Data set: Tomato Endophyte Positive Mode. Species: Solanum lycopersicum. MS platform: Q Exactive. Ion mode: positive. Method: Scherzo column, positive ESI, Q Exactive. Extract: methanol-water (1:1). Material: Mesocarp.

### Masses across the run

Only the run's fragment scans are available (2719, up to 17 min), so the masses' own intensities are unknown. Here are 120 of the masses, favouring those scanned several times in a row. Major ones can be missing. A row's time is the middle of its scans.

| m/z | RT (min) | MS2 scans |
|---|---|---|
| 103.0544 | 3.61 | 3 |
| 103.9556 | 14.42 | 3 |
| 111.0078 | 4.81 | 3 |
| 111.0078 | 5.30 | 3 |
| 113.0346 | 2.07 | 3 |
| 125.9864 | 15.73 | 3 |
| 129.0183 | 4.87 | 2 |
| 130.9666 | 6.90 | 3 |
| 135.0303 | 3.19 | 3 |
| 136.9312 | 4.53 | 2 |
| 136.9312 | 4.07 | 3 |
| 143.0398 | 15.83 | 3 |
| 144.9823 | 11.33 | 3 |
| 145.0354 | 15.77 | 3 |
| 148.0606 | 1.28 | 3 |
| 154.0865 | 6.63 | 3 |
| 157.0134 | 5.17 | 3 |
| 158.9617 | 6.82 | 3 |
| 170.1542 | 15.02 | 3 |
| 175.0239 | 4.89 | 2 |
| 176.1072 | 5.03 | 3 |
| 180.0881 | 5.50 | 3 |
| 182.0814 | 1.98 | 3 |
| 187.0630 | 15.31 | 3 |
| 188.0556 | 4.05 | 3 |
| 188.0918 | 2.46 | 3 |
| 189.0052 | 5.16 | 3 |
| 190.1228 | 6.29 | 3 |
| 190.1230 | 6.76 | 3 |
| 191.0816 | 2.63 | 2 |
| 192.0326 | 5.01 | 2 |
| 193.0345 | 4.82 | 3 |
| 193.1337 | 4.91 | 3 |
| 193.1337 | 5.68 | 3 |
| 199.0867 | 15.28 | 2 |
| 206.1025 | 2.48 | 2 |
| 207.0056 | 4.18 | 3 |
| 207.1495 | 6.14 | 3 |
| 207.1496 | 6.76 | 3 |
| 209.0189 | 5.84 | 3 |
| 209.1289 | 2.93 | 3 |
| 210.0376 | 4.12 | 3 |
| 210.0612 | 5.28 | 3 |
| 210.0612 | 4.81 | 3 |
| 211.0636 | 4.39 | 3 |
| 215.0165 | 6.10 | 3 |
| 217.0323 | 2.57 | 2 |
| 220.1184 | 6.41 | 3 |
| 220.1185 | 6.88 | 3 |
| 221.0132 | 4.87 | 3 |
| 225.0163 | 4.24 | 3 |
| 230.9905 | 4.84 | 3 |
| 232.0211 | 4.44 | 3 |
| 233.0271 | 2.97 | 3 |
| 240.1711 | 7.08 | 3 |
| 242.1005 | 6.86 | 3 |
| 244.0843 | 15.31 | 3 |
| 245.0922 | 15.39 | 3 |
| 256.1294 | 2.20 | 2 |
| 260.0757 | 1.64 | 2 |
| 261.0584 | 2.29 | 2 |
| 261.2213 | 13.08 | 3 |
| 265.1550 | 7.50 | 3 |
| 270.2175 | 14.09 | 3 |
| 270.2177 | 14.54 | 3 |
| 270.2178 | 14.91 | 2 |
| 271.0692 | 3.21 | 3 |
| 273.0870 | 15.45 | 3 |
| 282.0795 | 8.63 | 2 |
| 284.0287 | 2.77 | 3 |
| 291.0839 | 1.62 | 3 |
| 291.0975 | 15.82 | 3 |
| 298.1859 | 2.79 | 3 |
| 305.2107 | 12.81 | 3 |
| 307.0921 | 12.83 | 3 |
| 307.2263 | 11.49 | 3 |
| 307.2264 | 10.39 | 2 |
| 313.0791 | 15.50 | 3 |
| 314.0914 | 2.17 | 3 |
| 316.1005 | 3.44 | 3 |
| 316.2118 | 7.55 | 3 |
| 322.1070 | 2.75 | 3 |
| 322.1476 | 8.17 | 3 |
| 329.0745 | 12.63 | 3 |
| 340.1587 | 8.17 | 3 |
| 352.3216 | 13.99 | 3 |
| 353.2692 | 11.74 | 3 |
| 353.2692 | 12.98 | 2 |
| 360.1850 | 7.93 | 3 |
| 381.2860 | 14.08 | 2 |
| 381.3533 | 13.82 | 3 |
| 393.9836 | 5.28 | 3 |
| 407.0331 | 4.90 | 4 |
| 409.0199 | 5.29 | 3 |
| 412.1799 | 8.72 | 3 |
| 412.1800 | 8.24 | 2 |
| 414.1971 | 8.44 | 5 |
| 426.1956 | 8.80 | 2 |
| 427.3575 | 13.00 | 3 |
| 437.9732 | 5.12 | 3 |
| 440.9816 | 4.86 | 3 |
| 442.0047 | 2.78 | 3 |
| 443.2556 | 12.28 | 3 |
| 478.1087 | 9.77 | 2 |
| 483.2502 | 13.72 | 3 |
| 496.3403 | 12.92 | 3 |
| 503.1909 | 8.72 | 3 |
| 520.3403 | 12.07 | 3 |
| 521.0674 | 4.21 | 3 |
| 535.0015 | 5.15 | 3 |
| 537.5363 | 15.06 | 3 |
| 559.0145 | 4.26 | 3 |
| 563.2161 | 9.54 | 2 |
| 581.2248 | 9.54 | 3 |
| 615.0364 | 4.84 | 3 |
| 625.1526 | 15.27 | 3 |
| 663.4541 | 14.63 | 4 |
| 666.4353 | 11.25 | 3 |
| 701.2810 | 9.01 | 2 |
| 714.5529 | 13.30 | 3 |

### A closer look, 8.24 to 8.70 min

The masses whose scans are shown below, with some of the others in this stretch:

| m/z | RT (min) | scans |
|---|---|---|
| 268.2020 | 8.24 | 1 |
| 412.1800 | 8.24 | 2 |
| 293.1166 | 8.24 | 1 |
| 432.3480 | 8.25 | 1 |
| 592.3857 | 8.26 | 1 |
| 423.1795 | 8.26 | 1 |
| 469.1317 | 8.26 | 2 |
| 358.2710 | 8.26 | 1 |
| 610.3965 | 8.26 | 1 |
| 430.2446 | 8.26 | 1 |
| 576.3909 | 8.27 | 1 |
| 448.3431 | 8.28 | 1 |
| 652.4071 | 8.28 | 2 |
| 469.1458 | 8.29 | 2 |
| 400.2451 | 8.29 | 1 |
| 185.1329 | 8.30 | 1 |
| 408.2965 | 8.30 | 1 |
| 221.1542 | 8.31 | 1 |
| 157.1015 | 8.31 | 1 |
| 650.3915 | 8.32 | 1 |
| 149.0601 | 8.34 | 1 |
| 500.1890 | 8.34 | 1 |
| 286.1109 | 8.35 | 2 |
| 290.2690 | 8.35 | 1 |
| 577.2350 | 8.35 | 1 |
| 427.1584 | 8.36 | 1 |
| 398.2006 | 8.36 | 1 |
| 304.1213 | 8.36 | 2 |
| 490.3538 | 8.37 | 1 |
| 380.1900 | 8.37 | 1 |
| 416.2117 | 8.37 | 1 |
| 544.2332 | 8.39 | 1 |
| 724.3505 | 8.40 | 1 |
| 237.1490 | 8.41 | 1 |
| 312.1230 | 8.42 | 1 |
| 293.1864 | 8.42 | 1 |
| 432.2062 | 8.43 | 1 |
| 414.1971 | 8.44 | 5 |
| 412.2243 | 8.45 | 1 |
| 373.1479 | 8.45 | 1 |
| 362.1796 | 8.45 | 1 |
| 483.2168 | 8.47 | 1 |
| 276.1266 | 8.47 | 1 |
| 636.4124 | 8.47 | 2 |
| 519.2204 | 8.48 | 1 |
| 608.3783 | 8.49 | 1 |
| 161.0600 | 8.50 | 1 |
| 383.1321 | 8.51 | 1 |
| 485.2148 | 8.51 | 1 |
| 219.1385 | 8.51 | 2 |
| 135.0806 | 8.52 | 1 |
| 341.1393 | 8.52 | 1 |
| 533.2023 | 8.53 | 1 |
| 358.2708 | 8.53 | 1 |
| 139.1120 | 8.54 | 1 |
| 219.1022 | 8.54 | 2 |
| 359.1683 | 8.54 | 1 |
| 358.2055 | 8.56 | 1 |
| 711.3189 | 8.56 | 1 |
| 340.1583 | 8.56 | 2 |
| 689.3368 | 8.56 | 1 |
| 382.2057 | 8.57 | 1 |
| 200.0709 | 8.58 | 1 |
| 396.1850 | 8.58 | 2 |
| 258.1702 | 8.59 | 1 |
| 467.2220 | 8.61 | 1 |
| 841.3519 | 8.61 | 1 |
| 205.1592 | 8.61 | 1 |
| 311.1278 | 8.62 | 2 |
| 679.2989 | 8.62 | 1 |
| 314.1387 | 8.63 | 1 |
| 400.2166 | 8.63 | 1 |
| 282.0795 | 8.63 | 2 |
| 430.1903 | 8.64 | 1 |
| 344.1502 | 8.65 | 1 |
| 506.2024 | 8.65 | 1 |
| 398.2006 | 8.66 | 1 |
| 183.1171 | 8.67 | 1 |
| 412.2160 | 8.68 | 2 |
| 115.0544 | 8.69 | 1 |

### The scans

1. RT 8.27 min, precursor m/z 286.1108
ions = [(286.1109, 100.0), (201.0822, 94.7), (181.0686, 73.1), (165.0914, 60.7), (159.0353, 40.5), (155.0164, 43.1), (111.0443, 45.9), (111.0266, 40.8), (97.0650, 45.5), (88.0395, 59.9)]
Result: Ion formula C13H20NO4S+; adduct and structure open. (p = 0.92). Likely class: Carboxylic acids and derivatives.
Annotated peaks: 88.0395: C3H6NO2+; 97.0650: C6H9O+; 111.0266: C6H7S+; 111.0443: C6H7O2+; 155.0164: C7H7O2S+; 165.0914: C10H13O2+; 181.0686: C10H13OS+; 286.1109: C13H20NO4S+ (precursor)

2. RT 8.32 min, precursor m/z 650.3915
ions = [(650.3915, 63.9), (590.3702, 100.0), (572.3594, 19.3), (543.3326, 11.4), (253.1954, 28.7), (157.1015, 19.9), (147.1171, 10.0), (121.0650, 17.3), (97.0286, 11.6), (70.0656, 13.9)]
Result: C35H56NO10+; most likely C35H55NO10 as [M+H]+. No structure assigned. (p = 0.74).
Annotated peaks: 70.0656: C4H8N+; 97.0286: C5H5O2+; 121.0650: C8H9O+; 147.1171: C11H15+; 157.1015: C12H13+; 253.1954: C19H25+; 543.3326: C32H47O7+; 572.3594: C33H50NO7+ (C2H6O3 lost); 590.3702: C33H52NO8+ (C2H4O2 lost); 650.3915: C35H56NO10+ (precursor)

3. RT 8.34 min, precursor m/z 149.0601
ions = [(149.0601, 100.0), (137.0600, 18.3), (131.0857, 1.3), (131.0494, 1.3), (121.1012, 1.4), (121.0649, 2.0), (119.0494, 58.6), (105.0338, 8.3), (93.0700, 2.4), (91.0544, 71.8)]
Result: Ion formula C9H9O2+; adduct and structure open. (p = 1.00).
Annotated peaks: 91.0544: C7H7+ (C2H2O2 lost); 105.0338: C7H5O+ (C2H4O lost); 119.0494: C8H7O+ (CH2O lost); 149.0601: C9H9O2+ (precursor)

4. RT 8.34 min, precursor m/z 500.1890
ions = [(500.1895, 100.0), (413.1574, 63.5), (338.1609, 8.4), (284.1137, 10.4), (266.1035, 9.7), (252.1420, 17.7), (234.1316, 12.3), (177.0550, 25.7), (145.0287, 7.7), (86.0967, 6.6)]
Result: Small ions: 86.0967 C5H12N+. Tentative formulas, best first: C22H34N3O6S2+, score 0.12. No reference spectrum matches.

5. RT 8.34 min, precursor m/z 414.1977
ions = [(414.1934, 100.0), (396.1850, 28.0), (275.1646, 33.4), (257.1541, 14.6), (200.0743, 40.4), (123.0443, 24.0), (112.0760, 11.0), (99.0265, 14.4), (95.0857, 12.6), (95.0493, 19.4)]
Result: Small ions: 123.0443 C7H7O2+, 112.0760 C6H10NO+, 95.0857 C7H11+, 95.0493 C6H7O+. No formula scored well. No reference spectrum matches.

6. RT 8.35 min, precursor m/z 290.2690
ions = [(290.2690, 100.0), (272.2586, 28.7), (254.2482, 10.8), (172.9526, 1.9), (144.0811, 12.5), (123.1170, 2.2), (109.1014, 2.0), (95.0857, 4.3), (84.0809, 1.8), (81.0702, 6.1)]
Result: C16H36NO3+; most likely C16H35NO3 as [M+H]+. No structure assigned. (p = 0.71).
Annotated peaks: 81.0702: C6H9+; 84.0809: C5H10N+; 95.0857: C7H11+; 109.1014: C8H13+; 123.1170: C9H15+; 254.2482: C16H32NO+ (2 H2O lost); 272.2586: C16H34NO2+ (H2O lost); 290.2690: C16H36NO3+ (precursor)

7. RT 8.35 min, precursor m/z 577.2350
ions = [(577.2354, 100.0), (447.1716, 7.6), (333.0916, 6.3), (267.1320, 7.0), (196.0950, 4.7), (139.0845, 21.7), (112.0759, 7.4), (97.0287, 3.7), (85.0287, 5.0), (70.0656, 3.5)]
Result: Small ions: 112.0759 C6H10NO+, 97.0287 C5H5O2+, 85.0287 C4H5O2+, 70.0656 C4H8N+. Possible markers: 70.0656 (proline immonium). No formula scored well. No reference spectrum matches.

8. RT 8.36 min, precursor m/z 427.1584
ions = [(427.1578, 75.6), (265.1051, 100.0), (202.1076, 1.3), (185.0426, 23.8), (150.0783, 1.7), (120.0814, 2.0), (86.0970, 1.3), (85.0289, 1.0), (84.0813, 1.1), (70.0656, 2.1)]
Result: C18H28NaO10+; most likely C18H28O10 as [M+Na]+. No structure assigned. (p = 0.94).
Annotated peaks: 185.0426: C6H10NaO5+; 265.1051: C12H18NaO5+; 427.1578: C18H28NaO10+ (precursor)
Structure candidates for C18H28O10 [M+Na]+, most likely first: CC(=CC=CCC(C)C(O)CC(=O)O)C(=O)OC1OC(CO)C(O)C(O)C1O (0.16); other (0.84)

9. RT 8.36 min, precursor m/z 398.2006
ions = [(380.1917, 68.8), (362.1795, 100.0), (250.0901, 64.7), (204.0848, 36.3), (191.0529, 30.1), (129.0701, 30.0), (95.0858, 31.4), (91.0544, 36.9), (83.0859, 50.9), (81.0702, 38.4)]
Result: Best ion formula, uncertain: C20H32NO5S+. (p = 0.69).
Annotated peaks: 81.0702: C6H9+; 83.0859: C6H11+; 91.0544: C7H7+; 95.0858: C7H11+; 129.0701: C10H9+; 191.0529: C11H11OS+; 204.0848: C12H14NS+; 250.0901: C13H16NO2S+; 362.1795: C20H28NO3S+ (2 H2O lost); 380.1917: C20H30NO4S+ (H2O lost)

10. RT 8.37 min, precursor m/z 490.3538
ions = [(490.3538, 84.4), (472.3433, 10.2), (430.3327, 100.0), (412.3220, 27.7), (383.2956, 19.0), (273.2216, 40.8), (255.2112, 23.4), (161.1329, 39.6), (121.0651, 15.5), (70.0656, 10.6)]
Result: Ion formula C29H48NO5+; adduct and structure open. (p = 1.00). Likely class: Steroids and steroid derivatives.
Annotated peaks: 70.0656: C4H8N+; 121.0651: C8H9O+; 161.1329: C12H17+; 255.2112: C19H27+; 273.2216: C19H29O+; 383.2956: C26H39O2+; 412.3220: C27H42NO2+ (C2H6O3 lost); 430.3327: C27H44NO3+ (C2H4O2 lost); 472.3433: C29H46NO4+ (H2O lost); 490.3538: C29H48NO5+ (precursor)

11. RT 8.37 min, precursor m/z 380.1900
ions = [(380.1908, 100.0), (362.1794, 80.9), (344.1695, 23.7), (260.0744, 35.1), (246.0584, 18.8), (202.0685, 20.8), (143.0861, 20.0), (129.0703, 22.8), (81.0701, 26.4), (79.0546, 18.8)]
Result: Ion formula C20H30NO4S+; adduct and structure open. (p = 0.92).
Annotated peaks: 79.0546: C6H7+; 81.0701: C6H9+; 129.0703: C10H9+; 143.0861: C11H11+; 202.0685: C12H12NS+; 344.1695: C20H26NO2S+ (2 H2O lost); 362.1794: C20H28NO3S+ (H2O lost); 380.1908: C20H30NO4S+ (precursor)

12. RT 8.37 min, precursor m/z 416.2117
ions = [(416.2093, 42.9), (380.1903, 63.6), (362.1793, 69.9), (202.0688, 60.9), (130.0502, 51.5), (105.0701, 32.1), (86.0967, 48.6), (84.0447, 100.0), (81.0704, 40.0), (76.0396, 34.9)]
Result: Precursor loses 2 H2O to 380.1903, 3 H2O to 362.1793. Small ions: 130.0502 C5H8NO3+, 105.0701 C8H9+, 86.0967 C5H12N+, 84.0447 C4H6NO+, 81.0704 C6H9+, 76.0396 C2H6NO2+. Possible markers: 86.0967 (leucine or isoleucine immonium), 84.0447 (glutamate or glutamine fragment). Tentative formulas, best first: C20H34NO6S+, score 0.13. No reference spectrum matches.

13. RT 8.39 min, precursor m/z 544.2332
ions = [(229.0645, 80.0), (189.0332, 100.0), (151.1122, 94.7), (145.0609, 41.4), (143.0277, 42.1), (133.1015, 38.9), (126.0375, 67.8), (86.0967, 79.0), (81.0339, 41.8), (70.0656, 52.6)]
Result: Small ions: 151.1122 C10H15O+, 145.0609 C5H9N2O3+, 133.1015 C10H13+, 86.0967 C5H12N+, 81.0339 C5H5O+, 70.0656 C4H8N+. Possible markers: 86.0967 (leucine or isoleucine immonium), 70.0656 (proline immonium). No formula scored well. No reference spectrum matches.

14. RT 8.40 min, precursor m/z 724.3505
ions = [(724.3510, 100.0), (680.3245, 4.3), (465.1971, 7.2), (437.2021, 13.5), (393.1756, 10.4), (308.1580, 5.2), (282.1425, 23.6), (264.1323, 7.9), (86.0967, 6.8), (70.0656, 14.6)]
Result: Small ions: 86.0967 C5H12N+, 70.0656 C4H8N+. Possible markers: 86.0967 (leucine or isoleucine immonium), 70.0656 (proline immonium). Tentative formulas, best first: C31H54N3O16+, score 0.38. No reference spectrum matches.

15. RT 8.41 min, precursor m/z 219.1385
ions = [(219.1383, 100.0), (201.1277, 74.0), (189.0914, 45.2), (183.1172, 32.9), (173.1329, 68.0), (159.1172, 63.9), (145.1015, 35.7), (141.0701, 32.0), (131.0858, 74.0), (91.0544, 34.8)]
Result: Ion formula C14H19O2+; adduct and structure open. (p = 1.00).
Annotated peaks: 91.0544: C7H7+; 131.0858: C10H11+ (C4H8O2 lost); 141.0701: C11H9+; 145.1015: C11H13+ (C3H6O2 lost); 159.1172: C12H15+ (C2H4O2 lost); 173.1329: C13H17+ (CH2O2 lost); 183.1172: C14H15+ (2 H2O lost); 189.0914: C12H13O2+ (C2H6 lost); 201.1277: C14H17O+ (H2O lost); 219.1383: C14H19O2+ (precursor)

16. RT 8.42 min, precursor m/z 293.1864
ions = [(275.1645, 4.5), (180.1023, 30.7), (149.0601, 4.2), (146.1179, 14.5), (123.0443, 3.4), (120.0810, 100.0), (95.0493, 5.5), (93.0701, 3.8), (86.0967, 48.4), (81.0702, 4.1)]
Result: Tentatively COC(=O)C(Cc1ccccc1)NC(=O)C(N)CC(C)C or a related isomer (C16H24N2O3, [M+H]+). (p = 0.66). Likely class: Carboxylic acids and derivatives.
Annotated peaks: 81.0702: C6H9+; 86.0967: C5H12N+; 95.0493: C6H7O+; 120.0810: C8H10N+; 146.1179: C7H16NO2+; 149.0601: C9H9O2+; 180.1023: C10H14NO2+

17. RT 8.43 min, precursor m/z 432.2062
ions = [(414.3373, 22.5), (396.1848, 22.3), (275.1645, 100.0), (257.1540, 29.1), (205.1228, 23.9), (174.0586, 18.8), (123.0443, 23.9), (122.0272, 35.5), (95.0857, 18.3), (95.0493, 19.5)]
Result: Best ion formula, uncertain: C20H34NO7S+. (p = 0.55).
Annotated peaks: 95.0493: C6H7O+; 95.0857: C7H11+; 122.0272: C3H8NO2S+; 123.0443: C7H7O2+; 174.0586: C7H12NO2S+; 205.1228: C13H17O2+; 257.1540: C17H21O2+; 275.1645: C17H23O3+; 396.1848: C20H30NO5S+ (2 H2O lost)

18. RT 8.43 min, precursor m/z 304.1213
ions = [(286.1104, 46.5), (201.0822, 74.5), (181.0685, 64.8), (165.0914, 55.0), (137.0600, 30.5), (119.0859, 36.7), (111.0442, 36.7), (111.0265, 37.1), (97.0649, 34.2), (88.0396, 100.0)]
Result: Ion formula C13H22NO5S+; adduct and structure open. (p = 0.99).
Annotated peaks: 88.0396: C3H6NO2+; 97.0649: C6H9O+; 111.0265: C6H7S+; 111.0442: C6H7O2+; 119.0859: C9H11+; 137.0600: C8H9O2+; 165.0914: C10H13O2+; 181.0685: C10H13OS+; 286.1104: C13H20NO4S+ (H2O lost)

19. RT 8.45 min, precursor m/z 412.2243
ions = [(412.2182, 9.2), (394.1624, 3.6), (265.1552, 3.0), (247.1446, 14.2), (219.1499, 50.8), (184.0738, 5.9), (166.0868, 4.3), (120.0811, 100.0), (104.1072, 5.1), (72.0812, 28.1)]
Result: C23H30N3O4+; most likely C23H29N3O4 as [M+H]+. No structure assigned. (p = 0.97).
Annotated peaks: 72.0812: C4H10N+; 104.1072: C5H14NO+; 120.0811: C8H10N+; 166.0868: C9H12NO2+; 219.1499: C13H19N2O+; 247.1446: C14H19N2O2+

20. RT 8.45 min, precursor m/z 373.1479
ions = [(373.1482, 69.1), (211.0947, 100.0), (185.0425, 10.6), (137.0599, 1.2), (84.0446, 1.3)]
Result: Best ion formula, uncertain: C15H26NaO9+. (p = 0.76).
Annotated peaks: 185.0425: C6H10NaO5+; 211.0947: C9H16NaO4+; 373.1482: C15H26NaO9+ (precursor)

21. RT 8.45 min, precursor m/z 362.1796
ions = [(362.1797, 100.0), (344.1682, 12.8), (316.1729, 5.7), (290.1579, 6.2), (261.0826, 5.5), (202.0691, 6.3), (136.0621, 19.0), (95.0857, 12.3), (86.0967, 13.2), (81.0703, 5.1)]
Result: Best ion formula, uncertain: C20H28NO3S+. This ion alone may not settle the call. (p = 0.83).
Annotated peaks: 81.0703: C6H9+; 86.0967: C5H12N+; 95.0857: C7H11+; 202.0691: C12H12NS+; 261.0826: C14H15NO2S+•; 290.1579: C17H24NOS+ (C3H4O2 lost); 316.1729: C19H26NOS+ (CH2O2 lost); 344.1682: C20H26NO2S+ (H2O lost); 362.1797: C20H28NO3S+ (precursor)

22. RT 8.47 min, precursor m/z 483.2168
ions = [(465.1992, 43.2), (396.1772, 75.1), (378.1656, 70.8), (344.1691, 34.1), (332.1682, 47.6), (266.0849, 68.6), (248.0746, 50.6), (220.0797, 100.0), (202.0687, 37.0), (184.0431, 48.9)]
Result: No formula scored well. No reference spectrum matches.

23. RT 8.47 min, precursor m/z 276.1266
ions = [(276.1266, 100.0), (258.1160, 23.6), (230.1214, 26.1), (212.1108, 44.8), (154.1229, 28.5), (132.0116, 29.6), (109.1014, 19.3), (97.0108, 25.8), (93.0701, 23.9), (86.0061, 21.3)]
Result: [M+H]+ of C12H21NO4S; best candidate, uncertain: 2-(7-carboxyheptyl)-1,3-thiazolidine-4-carboxylic acid, O=C(O)CCCCCCCC1NC(C(=O)O)CS1. (p = 0.68). Likely class: Carboxylic acids and derivatives.
Annotated peaks: 86.0061: C3H4NS+; 93.0701: C7H9+; 97.0108: C5H5S+; 109.1014: C8H13+; 132.0116: C4H6NO2S+; 154.1229: C9H16NO+; 212.1108: C11H18NOS+ (CH2O2 + H2O lost); 230.1214: C11H20NO2S+ (CH2O2 lost); 258.1160: C12H20NO3S+ (H2O lost); 276.1266: C12H22NO4S+ (precursor)
Structure candidates for C12H21NO4S [M+H]+, most likely first: 2-(7-carboxyheptyl)-1,3-thiazolidine-4-carboxylic acid, O=C(O)CCCCCCCC1NC(C(=O)O)CS1 (0.68); other (0.32)

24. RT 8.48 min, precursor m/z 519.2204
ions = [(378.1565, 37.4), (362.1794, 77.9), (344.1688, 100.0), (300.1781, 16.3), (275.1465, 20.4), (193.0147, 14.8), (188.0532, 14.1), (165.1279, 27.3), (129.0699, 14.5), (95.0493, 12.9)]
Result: Small ions: 165.1279 C11H17O+, 129.0699 C10H9+. No formula scored well. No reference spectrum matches.

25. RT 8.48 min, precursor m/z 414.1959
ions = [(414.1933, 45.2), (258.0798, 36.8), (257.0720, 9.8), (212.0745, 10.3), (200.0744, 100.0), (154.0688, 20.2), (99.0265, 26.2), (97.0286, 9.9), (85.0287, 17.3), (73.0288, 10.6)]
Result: Small ions: 97.0286 C5H5O2+, 85.0287 C4H5O2+, 73.0288 C3H5O2+. Tentative formulas, best first: C20H32NO6S+, score 0.35. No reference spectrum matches.

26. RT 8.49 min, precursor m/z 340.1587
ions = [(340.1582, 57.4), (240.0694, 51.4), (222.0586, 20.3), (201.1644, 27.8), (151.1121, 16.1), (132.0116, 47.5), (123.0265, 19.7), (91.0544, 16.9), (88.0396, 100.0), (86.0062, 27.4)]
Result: Best ion formula, uncertain: C17H26NO4S+. (p = 0.53).
Annotated peaks: 86.0062: C3H4NS+; 88.0396: C3H6NO2+; 91.0544: C7H7+; 123.0265: C7H7S+; 132.0116: C4H6NO2S+; 151.1121: C10H15O+; 201.1644: C15H21+; 222.0586: C11H12NO2S+; 240.0694: C11H14NO3S+; 340.1582: C17H26NO4S+ (precursor)

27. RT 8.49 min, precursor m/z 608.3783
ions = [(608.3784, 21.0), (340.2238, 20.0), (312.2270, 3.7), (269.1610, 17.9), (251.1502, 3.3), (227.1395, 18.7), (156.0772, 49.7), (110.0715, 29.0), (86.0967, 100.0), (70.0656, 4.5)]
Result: C29H50N7O7+; most likely C29H49N7O7 as [M+H]+. No structure assigned. (p = 0.73). Likely class: Polypeptides.
Annotated peaks: 70.0656: C4H8N+; 86.0967: C5H12N+; 110.0715: C5H8N3+; 156.0772: C6H10N3O2+; 227.1395: C11H19N2O3+; 608.3784: C29H50N7O7+ (precursor)

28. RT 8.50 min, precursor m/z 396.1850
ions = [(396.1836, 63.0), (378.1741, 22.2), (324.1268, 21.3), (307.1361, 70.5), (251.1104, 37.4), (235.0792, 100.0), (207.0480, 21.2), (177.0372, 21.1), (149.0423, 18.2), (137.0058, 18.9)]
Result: Best ion formula, uncertain: C20H30NO5S+. (p = 0.56).
Annotated peaks: 137.0058: C7H5OS+; 149.0423: C9H9S+; 177.0372: C10H9OS+; 207.0480: C11H11O2S+; 235.0792: C13H15O2S+; 251.1104: C14H19O2S+; 307.1361: C17H23O3S+ (C3H7NO2 lost); 324.1268: C16H22NO4S+ (C4H8O lost); 378.1741: C20H28NO4S+ (H2O lost); 396.1836: C20H30NO5S+ (precursor)

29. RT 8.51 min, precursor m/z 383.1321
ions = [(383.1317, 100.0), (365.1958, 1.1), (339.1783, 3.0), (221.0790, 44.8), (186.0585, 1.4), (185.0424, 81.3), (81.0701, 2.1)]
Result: C16H24NaO9+; most likely C16H24O9 as [M+Na]+. No structure assigned. (p = 0.99).
Annotated peaks: 185.0424: C6H10NaO5+; 221.0790: C10H14NaO4+; 383.1317: C16H24NaO9+ (precursor)

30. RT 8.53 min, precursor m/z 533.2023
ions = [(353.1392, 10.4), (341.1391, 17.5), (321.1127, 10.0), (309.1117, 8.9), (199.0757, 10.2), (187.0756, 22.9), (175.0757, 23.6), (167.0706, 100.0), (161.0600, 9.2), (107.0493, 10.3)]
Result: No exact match. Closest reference: Dehydrodiconiferyl alcohol 4-O-beta-D-glucopyranoside, COc1cc(C2Oc3c(OC)cc(C=CCO)cc3C2CO)ccc1OC1OC(CO)C(O)C(O)C1O ([M+H-H2O]+ 503.1912), shifted by +30.0106 (+CH2O). That gives C27H33O11+. The formula is firmer than the structure.
Annotated peaks: 161.0600: C10H9O2+; 167.0706: C9H11O3+; 175.0757: C11H11O2+; 187.0756: C12H11O2+; 199.0757: C13H11O2+; 309.1117: C19H17O4+; 321.1127: C20H17O4+; 341.1391: C20H21O5+; 353.1392: C21H21O5+

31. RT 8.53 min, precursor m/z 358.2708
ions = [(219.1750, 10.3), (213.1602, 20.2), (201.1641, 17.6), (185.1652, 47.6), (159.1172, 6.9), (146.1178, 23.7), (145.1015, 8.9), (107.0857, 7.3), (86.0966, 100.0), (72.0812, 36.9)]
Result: C18H36N3O4+; most likely C18H35N3O4 as [M+H]+. No structure assigned. (p = 0.95). Likely class: Polypeptides.
Annotated peaks: 72.0812: C4H10N+; 86.0966: C5H12N+; 107.0857: C8H11+; 145.1015: C11H13+; 146.1178: C7H16NO2+; 159.1172: C12H15+; 185.1652: C10H21N2O+; 201.1641: C15H21+; 213.1602: C11H21N2O2+; 219.1750: C15H23O+

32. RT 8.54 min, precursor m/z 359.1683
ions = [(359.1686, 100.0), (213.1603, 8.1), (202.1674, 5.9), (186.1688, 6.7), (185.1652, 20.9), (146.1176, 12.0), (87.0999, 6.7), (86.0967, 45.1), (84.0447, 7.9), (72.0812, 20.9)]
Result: Small ions: 86.0967 C5H12N+, 84.0447 C4H6NO+, 72.0812 C4H10N+. Possible markers: 86.0967 (leucine or isoleucine immonium), 84.0447 (glutamate or glutamine fragment). No formula scored well. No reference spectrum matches.

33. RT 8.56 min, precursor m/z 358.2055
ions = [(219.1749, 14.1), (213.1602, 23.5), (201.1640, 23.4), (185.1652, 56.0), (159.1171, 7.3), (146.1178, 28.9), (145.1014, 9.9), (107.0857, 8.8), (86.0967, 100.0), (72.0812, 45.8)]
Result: Small ions: 159.1171 C12H15+, 145.1014 C11H13+, 107.0857 C8H11+, 86.0967 C5H12N+, 72.0812 C4H10N+. Possible markers: 86.0967 (leucine or isoleucine immonium). No formula scored well. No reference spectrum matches.

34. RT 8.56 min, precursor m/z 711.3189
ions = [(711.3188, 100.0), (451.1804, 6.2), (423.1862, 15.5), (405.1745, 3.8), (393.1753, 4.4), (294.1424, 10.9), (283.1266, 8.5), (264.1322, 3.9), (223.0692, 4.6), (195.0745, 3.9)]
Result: C29H48N6NaO13+; most likely C29H48N6O13 as [M+Na]+. No structure assigned. (p = 0.86). Likely class: Carboxylic acids and derivatives. This ion alone may not settle the call.
Annotated peaks: 195.0745: C7H12N2NaO3+; 223.0692: C8H12N2NaO4+; 711.3188: C29H48N6NaO13+ (precursor)

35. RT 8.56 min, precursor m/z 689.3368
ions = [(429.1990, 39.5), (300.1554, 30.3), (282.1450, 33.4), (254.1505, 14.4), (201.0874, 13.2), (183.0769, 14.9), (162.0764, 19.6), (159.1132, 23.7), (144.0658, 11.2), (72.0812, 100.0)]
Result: Appears at about the same time as scan 34, and the two masses fit one molecule, C29H48N6O13, as [M+Na]+ there and [M+H]+ here. That would make the ion C29H49N6O13+.
Annotated peaks: 72.0812: C4H10N+; 144.0658: C6H10NO3+; 159.1132: C7H15N2O2+; 162.0764: C6H12NO4+; 183.0769: C8H11N2O3+; 201.0874: C8H13N2O4+; 254.1505: C12H20N3O3+; 282.1450: C13H20N3O4+; 300.1554: C13H22N3O5+

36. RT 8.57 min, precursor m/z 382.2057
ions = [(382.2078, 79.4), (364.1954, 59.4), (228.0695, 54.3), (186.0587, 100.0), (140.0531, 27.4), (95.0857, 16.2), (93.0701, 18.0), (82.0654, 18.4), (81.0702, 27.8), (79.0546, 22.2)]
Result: Best ion formula, uncertain: C20H32NO4S+. (p = 0.53).
Annotated peaks: 79.0546: C6H7+; 81.0702: C6H9+; 82.0654: C5H8N+; 93.0701: C7H9+; 95.0857: C7H11+; 140.0531: C7H10NS+; 186.0587: C8H12NO2S+; 228.0695: C10H14NO3S+; 364.1954: C20H30NO3S+ (H2O lost); 382.2078: C20H32NO4S+ (precursor)

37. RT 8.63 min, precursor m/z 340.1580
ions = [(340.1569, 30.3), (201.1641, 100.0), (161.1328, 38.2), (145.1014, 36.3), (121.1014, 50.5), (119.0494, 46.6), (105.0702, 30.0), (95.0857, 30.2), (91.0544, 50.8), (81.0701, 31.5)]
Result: Best ion formula, uncertain: C17H26NO4S+. (p = 0.88).
Annotated peaks: 81.0701: C6H9+; 91.0544: C7H7+; 95.0857: C7H11+; 105.0702: C8H9+; 119.0494: C8H7O+; 121.1014: C9H13+; 145.1014: C11H13+; 161.1328: C12H17+; 201.1641: C15H21+; 340.1569: C17H26NO4S+ (precursor)

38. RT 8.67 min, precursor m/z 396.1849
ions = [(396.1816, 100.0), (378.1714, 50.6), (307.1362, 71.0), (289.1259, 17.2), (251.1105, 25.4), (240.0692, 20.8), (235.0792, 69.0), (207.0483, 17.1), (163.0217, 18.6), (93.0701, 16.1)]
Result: Small ions: 93.0701 C7H9+. No formula scored well. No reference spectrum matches.

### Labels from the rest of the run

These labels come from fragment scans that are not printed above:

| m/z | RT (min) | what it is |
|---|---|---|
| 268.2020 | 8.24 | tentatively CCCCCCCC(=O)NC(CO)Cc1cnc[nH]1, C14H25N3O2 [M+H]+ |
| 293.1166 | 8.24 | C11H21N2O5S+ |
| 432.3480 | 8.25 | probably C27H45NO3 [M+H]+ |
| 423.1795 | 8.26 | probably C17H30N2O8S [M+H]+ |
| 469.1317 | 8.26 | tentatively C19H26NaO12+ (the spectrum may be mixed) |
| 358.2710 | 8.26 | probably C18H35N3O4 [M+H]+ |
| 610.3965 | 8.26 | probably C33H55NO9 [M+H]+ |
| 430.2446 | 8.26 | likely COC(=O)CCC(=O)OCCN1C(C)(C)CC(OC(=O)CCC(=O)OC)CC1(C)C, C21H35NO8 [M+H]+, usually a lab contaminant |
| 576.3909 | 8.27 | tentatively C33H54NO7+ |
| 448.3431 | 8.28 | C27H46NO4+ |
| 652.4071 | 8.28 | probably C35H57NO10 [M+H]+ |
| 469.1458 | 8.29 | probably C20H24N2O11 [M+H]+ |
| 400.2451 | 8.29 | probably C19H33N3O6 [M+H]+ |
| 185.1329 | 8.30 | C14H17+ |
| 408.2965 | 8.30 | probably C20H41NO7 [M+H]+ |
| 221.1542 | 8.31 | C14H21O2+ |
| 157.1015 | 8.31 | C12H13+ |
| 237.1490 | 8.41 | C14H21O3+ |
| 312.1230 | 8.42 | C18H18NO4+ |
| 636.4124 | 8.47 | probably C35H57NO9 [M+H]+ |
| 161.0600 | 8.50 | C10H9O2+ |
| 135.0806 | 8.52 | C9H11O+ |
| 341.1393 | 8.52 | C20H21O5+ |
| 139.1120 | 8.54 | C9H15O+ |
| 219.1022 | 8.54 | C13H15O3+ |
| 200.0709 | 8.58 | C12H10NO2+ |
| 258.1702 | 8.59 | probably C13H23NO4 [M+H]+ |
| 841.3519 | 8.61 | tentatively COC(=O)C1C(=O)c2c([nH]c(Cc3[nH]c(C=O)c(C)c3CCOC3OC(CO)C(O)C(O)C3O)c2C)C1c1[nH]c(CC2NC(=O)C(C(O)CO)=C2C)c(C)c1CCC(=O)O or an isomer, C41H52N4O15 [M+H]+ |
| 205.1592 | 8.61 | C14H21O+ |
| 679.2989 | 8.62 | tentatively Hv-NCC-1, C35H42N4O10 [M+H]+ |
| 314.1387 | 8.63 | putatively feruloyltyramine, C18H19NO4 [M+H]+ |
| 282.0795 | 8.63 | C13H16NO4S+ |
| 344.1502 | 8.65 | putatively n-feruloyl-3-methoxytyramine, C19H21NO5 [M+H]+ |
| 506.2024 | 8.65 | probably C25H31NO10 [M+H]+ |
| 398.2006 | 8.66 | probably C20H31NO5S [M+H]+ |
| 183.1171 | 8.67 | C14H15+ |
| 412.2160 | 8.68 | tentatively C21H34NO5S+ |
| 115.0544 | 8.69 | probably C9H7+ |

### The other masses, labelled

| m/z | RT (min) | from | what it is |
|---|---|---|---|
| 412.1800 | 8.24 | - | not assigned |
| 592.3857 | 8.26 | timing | probably [M+H-H2O]+ of the molecule that gives 610.3965 (C33H55NO9) |
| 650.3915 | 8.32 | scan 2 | probably C35H55NO10 [M+H]+ |
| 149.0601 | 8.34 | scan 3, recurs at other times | C9H9O2+ (perhaps background, or a peak's tail) |
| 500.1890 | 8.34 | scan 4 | not assigned |
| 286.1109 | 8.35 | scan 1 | C13H20NO4S+ |
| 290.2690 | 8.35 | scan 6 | probably C16H35NO3 [M+H]+ |
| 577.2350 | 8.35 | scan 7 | not assigned |
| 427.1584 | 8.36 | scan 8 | probably C18H28O10 [M+Na]+ |
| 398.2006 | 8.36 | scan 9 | tentatively C20H32NO5S+ |
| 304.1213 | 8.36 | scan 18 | C13H22NO5S+ |
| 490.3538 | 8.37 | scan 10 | C29H48NO5+ |
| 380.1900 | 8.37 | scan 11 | C20H30NO4S+ |
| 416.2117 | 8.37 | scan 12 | not assigned |
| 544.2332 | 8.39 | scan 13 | not assigned |
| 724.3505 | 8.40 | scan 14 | not assigned |
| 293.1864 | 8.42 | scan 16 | tentatively COC(=O)C(Cc1ccccc1)NC(=O)C(N)CC(C)C or an isomer, C16H24N2O3 [M+H]+ |
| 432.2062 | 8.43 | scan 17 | tentatively C20H34NO7S+ |
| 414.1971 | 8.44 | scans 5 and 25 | not assigned |
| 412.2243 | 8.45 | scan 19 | probably C23H29N3O4 [M+H]+ |
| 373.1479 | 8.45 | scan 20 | tentatively C15H26NaO9+ |
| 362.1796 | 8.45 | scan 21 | tentatively C20H28NO3S+ |
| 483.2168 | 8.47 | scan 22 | not assigned |
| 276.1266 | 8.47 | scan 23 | tentatively 2-(7-carboxyheptyl)-1,3-thiazolidine-4-carboxylic acid, C12H21NO4S [M+H]+ |
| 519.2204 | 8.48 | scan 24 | not assigned |
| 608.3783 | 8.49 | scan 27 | probably C29H49N7O7 [M+H]+ |
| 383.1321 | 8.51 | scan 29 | probably C16H24O9 [M+Na]+ |
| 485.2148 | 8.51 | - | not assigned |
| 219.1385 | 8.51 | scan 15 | C14H19O2+ |
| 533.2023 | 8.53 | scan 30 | C27H33O11+ |
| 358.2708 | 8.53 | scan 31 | probably C18H35N3O4 [M+H]+ |
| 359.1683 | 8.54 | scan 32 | not assigned |
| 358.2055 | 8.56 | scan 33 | not assigned |
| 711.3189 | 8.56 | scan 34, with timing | probably [M+Na]+ of the molecule that gives 689.3368 (C29H48N6O13) |
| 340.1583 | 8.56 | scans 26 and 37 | tentatively C17H26NO4S+ |
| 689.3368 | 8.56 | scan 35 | probably C29H48N6O13 [M+H]+ |
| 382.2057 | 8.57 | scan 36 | tentatively C20H32NO4S+ |
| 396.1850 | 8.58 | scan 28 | tentatively C20H30NO5S+ |
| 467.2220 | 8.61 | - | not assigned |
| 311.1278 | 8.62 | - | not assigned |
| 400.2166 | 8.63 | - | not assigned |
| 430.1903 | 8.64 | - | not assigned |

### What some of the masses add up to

- At 8.26 min, 2 masses probably come from one molecule, C33H55NO9: 610.3965 [M+H]+ and 592.3857 [M+H-H2O]+.
- At 8.56 min, 2 masses probably come from one molecule, C29H48N6O13: 689.3368 [M+H]+ and 711.3189 [M+Na]+.